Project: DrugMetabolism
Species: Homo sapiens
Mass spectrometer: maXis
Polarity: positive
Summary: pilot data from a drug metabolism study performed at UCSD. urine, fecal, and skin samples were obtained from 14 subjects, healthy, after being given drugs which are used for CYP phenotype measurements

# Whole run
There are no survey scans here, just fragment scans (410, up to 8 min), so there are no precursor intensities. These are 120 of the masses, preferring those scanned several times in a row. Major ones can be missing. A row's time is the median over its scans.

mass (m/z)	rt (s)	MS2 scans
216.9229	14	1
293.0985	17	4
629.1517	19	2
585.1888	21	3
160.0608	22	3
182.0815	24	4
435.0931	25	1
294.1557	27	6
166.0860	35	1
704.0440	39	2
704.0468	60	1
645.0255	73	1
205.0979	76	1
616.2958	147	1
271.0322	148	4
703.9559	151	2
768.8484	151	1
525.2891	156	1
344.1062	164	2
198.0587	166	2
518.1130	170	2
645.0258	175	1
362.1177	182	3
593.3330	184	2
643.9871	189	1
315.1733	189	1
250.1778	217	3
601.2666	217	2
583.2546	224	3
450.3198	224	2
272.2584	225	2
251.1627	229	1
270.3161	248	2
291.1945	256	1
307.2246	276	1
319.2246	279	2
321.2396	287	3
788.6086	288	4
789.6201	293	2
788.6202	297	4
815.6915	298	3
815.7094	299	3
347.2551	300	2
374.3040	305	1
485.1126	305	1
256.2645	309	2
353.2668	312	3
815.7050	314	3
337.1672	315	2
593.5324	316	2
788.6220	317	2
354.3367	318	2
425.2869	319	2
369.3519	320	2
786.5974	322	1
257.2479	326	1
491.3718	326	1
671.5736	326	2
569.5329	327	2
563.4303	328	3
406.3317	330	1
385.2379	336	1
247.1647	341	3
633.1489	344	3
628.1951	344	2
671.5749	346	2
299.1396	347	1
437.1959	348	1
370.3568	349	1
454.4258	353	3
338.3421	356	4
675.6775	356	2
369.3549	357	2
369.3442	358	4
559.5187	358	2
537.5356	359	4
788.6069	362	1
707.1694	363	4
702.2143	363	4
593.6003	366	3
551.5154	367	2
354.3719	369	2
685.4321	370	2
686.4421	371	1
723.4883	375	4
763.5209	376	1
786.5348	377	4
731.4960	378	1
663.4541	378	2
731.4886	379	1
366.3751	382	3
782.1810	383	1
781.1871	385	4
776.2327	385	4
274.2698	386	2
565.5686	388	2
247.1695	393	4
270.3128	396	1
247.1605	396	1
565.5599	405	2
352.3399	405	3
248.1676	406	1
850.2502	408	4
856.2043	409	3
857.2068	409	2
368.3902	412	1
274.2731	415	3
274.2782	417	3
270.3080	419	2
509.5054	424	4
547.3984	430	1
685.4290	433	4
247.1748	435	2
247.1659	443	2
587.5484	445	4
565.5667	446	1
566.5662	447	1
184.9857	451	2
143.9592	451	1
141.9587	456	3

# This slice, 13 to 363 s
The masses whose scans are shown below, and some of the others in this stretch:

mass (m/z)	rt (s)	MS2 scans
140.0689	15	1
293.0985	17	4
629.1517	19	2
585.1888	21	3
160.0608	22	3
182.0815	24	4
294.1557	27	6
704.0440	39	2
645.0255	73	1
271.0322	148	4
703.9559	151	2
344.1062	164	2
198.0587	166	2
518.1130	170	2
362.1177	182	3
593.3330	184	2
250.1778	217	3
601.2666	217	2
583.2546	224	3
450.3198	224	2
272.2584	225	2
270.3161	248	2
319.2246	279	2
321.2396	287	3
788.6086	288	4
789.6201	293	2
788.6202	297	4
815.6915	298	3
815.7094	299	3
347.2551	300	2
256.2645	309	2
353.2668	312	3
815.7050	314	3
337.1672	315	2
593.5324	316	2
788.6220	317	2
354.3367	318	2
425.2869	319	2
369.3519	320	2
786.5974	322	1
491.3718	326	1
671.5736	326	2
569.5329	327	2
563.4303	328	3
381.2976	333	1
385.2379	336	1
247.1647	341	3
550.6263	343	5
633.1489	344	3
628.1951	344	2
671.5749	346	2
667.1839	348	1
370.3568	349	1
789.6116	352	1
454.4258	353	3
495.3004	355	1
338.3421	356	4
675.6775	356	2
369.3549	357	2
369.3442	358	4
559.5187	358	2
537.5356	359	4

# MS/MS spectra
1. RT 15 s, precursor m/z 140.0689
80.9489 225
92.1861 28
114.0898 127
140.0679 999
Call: Ion formula C5H11NNaO2+; adduct and structure open. Another ion of the same compound would help confirm this.

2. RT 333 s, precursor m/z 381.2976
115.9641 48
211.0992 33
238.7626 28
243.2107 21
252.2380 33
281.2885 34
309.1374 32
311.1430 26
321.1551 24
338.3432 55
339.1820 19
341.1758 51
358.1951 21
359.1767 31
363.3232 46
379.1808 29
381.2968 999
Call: Ion formula C21H42NaO4+; adduct and structure open. Another ion of the same compound would help confirm this.

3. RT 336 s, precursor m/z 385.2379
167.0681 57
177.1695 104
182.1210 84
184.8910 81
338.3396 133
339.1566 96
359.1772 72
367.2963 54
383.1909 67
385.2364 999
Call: Ion formula C22H34NaO4+; adduct and structure open. Another ion of the same compound would help confirm this.

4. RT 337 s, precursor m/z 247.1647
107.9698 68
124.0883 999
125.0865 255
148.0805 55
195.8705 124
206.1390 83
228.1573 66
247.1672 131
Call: Tentative composition C12H19N6+. A better scan would help confirm this.

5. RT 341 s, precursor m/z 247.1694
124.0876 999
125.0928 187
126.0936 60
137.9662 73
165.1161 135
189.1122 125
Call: Tentative composition C16H23O2+.

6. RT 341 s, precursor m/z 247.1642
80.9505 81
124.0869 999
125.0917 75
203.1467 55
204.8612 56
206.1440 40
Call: Tentative composition C12H19N6+. A better scan would help confirm this.
Peak assignments:
m/z 124.0869 C6H10N3+

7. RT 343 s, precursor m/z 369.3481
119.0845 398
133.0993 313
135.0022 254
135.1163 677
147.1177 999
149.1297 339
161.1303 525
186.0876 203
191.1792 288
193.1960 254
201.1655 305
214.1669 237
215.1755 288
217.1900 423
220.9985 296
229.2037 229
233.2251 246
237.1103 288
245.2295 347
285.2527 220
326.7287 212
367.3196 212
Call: Ranked ion formulas (unconfirmed): C22H45N2O2+ 0.19; C27H45+ 0.14. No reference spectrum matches.

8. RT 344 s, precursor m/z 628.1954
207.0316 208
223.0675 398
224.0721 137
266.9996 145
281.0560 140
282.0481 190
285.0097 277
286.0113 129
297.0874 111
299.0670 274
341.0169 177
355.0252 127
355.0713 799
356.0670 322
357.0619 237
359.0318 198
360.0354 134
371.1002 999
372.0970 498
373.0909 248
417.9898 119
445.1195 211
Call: Likely siloxane background ion.

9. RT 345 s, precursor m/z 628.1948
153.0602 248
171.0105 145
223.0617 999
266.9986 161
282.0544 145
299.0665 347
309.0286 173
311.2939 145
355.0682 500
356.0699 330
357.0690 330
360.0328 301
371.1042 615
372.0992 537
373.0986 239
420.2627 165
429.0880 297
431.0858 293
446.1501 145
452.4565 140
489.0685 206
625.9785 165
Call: Likely siloxane background ion. A better scan would help confirm this.

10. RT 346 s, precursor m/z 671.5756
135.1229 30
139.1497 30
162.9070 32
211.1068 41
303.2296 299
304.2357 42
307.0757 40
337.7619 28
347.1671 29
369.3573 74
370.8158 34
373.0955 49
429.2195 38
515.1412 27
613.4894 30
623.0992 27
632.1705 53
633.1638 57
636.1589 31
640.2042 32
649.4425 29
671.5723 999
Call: Tentatively the lipid CE 20:5 (C47H74O2, [M+H]+).

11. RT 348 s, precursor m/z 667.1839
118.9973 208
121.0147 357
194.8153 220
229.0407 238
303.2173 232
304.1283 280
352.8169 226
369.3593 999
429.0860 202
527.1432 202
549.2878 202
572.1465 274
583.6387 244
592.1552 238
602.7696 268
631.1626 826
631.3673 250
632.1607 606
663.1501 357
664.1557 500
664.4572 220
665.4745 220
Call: Tentative composition C30H35O17+. A better scan would help confirm this. Much of the strong signal is not assigned to this ion.

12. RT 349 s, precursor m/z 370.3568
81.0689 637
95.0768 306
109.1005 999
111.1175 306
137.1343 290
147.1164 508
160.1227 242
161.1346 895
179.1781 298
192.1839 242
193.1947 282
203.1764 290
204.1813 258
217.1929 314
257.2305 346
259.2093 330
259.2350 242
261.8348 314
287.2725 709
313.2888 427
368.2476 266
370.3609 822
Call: By mass alone: 147.1164 C11H15+, 111.1175 C8H15+. No formula scored well. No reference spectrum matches.

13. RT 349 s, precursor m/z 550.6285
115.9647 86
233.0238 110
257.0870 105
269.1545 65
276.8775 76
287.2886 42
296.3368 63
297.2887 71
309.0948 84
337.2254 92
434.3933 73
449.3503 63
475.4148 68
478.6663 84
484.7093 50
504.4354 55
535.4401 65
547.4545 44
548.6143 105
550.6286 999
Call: Tentative composition C38H80N+.

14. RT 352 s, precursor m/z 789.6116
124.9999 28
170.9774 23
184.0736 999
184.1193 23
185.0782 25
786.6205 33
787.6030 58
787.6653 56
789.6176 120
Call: Ion C43H86N2O8P+, likely [M+NH4]+ of C43H82NO8P; structure open. Likely class: Glycerophospholipids.

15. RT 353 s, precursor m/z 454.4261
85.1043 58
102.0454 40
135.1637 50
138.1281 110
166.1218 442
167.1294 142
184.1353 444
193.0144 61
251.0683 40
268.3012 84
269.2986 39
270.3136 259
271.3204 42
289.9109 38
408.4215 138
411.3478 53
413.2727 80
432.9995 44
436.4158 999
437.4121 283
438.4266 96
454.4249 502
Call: [M+H]+ of C28H55NO3; a weak lead is 10-(octadecylamino)-10-oxodecanoic acid, CCCCCCCCCCCCCCCCCCNC(=O)CCCCCCCCC(=O)O or something close to it.
Peak assignments:
m/z 138.1281 C9H16N+
m/z 166.1218 C10H16NO+
m/z 268.3012 C18H38N+
m/z 270.3136 C18H40N+
m/z 408.4215 C27H54NO+ (loss of CH2O2)
m/z 436.4158 C28H54NO2+ (loss of H2O)
m/z 454.4249 C28H56NO3+ precursor

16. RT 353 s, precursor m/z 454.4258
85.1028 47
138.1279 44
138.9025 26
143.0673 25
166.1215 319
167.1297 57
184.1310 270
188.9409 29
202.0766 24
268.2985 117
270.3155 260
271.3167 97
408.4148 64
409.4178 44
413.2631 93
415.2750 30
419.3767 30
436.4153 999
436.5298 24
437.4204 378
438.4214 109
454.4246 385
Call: [M+H]+ of C28H55NO3; a weak lead is 10-(octadecylamino)-10-oxodecanoic acid, CCCCCCCCCCCCCCCCCCNC(=O)CCCCCCCCC(=O)O or something close to it. Likely class: Fatty Acyls.
Peak assignments:
m/z 138.1279 C9H16N+
m/z 166.1215 C10H16NO+
m/z 184.1310 C10H18NO2+
m/z 268.2985 C18H38N+
m/z 270.3155 C18H40N+
m/z 408.4148 C27H54NO+ (loss of CH2O2)
m/z 436.4153 C28H54NO2+ (loss of H2O)
m/z 454.4246 C28H56NO3+ precursor

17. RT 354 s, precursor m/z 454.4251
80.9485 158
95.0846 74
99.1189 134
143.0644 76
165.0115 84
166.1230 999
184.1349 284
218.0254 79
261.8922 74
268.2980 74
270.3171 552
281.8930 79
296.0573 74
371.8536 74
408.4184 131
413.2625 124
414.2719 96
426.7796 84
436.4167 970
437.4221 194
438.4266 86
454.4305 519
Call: Losses from the precursor: CH2O2 to 408.4184. Ranked ion formulas (unconfirmed): C28H56NO3+ 0.93. Top candidate: [M+H]+ of C28H55NO3. Under C28H56NO3+: fragments: 436.4167 C28H54NO2+, 408.4184 C27H54NO+, 270.3171 C18H40N+, 268.2980 C18H38N+, 166.1230 C10H16NO+, 95.0846 C7H11+. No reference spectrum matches.

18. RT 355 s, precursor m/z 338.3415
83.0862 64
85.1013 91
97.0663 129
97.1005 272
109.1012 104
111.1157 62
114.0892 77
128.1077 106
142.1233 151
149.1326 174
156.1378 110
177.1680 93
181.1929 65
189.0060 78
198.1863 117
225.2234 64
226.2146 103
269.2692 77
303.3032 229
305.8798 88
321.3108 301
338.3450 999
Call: Losses from the precursor: H2O + NH3 to 303.3032. Ranked ion formulas (unconfirmed): C22H44NO+ 0.73. Top candidate: [M+H]+ of C22H43NO. Under C22H44NO+: assigned product ions: 321.3108 C22H41O+, 303.3032 C22H39+, 226.2146 C14H28NO+, 198.1863 C12H24NO+, 181.1929 C13H25+, 156.1378 C9H18NO+, 149.1326 C11H17+, 142.1233 C8H16NO+, 128.1077 C7H14NO+, 114.0892 C6H12NO+, 111.1157 C8H15+, 109.1012 C8H13+, 97.1005 C7H13+, 85.1013 C6H13+, 83.0862 C6H11+. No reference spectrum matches.

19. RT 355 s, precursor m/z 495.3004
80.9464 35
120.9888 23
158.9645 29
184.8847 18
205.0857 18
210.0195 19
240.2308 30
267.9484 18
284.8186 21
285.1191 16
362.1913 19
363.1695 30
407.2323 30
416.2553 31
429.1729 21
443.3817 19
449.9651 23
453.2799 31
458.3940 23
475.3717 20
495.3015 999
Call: Ion formula C29H45NaO3P+; adduct and structure open. Another ion of the same compound would help confirm this.

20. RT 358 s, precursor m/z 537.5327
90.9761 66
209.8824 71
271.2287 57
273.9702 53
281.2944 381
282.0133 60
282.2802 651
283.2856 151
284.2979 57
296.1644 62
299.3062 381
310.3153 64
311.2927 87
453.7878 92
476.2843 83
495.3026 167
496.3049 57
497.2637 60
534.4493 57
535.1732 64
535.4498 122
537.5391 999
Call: [M+H]+ of C34H68N2O2; a weak lead is N-[2-(hexadecanoylamino)ethyl]hexadecanamide, CCCCCCCCCCCCCCCC(=O)NCCNC(=O)CCCCCCCCCCCCCCC or something close to it. Likely class: Fatty Acyls. A better scan would help confirm this.
Peak assignments:
m/z 281.2944 C18H37N2+
m/z 282.2802 C18H36NO+
m/z 299.3062 C18H39N2O+
m/z 311.2927 C20H39O2+
m/z 537.5391 C34H69N2O2+ precursor

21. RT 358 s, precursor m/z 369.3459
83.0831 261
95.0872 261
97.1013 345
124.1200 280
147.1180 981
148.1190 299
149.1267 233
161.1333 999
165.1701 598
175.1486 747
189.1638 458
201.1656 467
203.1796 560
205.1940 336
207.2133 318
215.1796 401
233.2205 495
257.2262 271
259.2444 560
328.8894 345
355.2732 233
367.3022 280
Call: By mass alone: 149.1267 C6H17N2O2+, 97.1013 C7H13+. No formula scored well. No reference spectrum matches.

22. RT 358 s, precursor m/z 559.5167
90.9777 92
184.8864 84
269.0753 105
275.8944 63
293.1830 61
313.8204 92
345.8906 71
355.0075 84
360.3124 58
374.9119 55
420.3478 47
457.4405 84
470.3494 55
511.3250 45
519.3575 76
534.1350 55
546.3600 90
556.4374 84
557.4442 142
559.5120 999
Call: Appears at about the same time as scan 20, and the two masses fit one molecule, C34H68N2O2, as [M+H]+ there and [M+Na]+ here. The ion is then C34H68N2NaO2+.

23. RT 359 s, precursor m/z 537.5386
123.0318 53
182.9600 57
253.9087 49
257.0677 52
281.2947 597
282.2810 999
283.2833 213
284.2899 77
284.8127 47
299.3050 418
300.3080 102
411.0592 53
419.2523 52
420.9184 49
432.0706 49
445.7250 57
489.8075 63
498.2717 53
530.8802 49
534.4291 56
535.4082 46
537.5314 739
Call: Ion formula C34H69N2O2+; adduct and structure open. A better scan would help confirm this.

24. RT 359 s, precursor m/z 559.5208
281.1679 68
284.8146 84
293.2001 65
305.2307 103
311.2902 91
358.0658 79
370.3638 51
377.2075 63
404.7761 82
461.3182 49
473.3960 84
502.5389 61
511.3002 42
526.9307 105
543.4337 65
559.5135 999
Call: Appears at about the same time as scan 20, and together they fit one molecule, C34H68N2O2, as [M+H]+ there and [M+Na]+ here. That would make the ion C34H68N2NaO2+.

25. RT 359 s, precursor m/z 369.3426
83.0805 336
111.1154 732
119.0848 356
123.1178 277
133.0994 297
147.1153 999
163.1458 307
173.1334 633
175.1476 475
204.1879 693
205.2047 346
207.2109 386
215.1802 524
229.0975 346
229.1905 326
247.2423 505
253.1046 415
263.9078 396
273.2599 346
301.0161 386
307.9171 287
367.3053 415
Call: By mass alone: 123.1178 C9H15+, 111.1154 C8H15+. No formula scored well. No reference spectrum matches.

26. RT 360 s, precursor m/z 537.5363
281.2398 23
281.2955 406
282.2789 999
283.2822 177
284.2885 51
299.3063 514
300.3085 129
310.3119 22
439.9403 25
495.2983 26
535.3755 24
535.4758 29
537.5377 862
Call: [M+H]+ of C34H68N2O2; a weak lead is N-[2-(hexadecanoylamino)ethyl]hexadecanamide, CCCCCCCCCCCCCCCC(=O)NCCNC(=O)CCCCCCCCCCCCCCC or something close to it.
Peak assignments:
m/z 281.2955 C18H37N2+
m/z 282.2789 C18H36NO+
m/z 299.3063 C18H39N2O+
m/z 537.5377 C34H69N2O2+ precursor

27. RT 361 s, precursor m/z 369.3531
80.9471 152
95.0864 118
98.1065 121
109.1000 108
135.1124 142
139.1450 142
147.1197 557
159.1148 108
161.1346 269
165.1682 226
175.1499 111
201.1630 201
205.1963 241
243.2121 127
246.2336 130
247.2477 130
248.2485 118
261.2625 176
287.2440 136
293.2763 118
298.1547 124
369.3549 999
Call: By mass alone: 95.0864 C7H11+. No formula scored well. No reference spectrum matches.

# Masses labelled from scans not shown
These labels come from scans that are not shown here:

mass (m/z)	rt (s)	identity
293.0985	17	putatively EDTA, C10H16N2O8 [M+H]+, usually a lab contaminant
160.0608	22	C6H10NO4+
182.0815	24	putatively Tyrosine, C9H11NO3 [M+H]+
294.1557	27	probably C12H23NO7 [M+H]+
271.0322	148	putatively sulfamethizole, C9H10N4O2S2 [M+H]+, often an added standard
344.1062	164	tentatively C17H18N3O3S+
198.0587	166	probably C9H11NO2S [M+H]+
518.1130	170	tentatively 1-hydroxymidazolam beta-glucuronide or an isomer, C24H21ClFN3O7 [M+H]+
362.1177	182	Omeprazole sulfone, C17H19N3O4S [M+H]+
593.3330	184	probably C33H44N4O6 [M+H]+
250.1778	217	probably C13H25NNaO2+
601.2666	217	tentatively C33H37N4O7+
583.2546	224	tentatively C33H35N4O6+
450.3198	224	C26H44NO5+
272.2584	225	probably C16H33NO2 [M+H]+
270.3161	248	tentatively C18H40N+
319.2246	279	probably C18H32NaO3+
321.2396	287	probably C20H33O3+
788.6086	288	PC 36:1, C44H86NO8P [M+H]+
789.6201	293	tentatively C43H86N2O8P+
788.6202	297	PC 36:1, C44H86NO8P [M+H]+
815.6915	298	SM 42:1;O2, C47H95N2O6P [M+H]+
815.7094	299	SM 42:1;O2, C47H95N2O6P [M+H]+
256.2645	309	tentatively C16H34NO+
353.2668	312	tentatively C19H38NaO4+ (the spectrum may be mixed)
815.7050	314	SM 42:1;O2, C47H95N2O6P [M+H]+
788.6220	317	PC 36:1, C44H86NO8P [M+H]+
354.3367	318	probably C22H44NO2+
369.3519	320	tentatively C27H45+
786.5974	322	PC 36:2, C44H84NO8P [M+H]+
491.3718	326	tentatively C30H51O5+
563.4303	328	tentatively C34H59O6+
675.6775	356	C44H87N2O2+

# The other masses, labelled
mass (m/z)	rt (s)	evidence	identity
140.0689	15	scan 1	probably C5H11NNaO2+
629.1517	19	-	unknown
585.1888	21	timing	probably [2M+H]+ of the molecule that gives 293.0985 (putatively EDTA), usually a lab contaminant
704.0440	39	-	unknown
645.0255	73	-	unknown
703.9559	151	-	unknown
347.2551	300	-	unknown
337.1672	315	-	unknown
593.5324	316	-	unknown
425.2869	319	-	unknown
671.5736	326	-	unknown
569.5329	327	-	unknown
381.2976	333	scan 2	probably C21H42NaO4+
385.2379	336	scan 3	probably C22H34NaO4+
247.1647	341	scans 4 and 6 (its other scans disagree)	tentatively C12H19N6+
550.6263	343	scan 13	tentatively C38H80N+
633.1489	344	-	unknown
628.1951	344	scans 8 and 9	probably a siloxane background ion
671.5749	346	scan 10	tentatively CE 20:5, C47H74O2 [M+H]+
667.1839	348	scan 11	tentatively C30H35O17+ (the spectrum may be mixed)
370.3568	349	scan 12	unknown
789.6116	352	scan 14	probably C43H82NO8P [M+NH4]+
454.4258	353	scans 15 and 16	tentatively 10-(octadecylamino)-10-oxodecanoic acid or an isomer, C28H55NO3 [M+H]+, usually a lab contaminant
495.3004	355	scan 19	probably C29H45NaO3P+
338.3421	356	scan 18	unknown
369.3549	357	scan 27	unknown
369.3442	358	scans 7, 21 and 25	unknown
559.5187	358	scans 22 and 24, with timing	probably [M+Na]+ of the molecule that gives 537.5356 (tentatively N-[2-(hexadecanoylamino)ethyl]hexadecanamide or an isomer), usually a lab contaminant
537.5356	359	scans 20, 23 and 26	tentatively N-[2-(hexadecanoylamino)ethyl]hexadecanamide or an isomer, C34H68N2O2 [M+H]+, usually a lab contaminant

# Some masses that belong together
- At 17 s, 2 masses probably come from one molecule, putatively EDTA (C10H16N2O8), usually a lab contaminant: 293.0985 [M+H]+ and 585.1888 [2M+H]+.
- At 359 s, 2 masses probably come from one molecule, tentatively N-[2-(hexadecanoylamino)ethyl]hexadecanamide or an isomer (C34H68N2O2), usually a lab contaminant: 537.5356 [M+H]+ and 559.5187 [M+Na]+.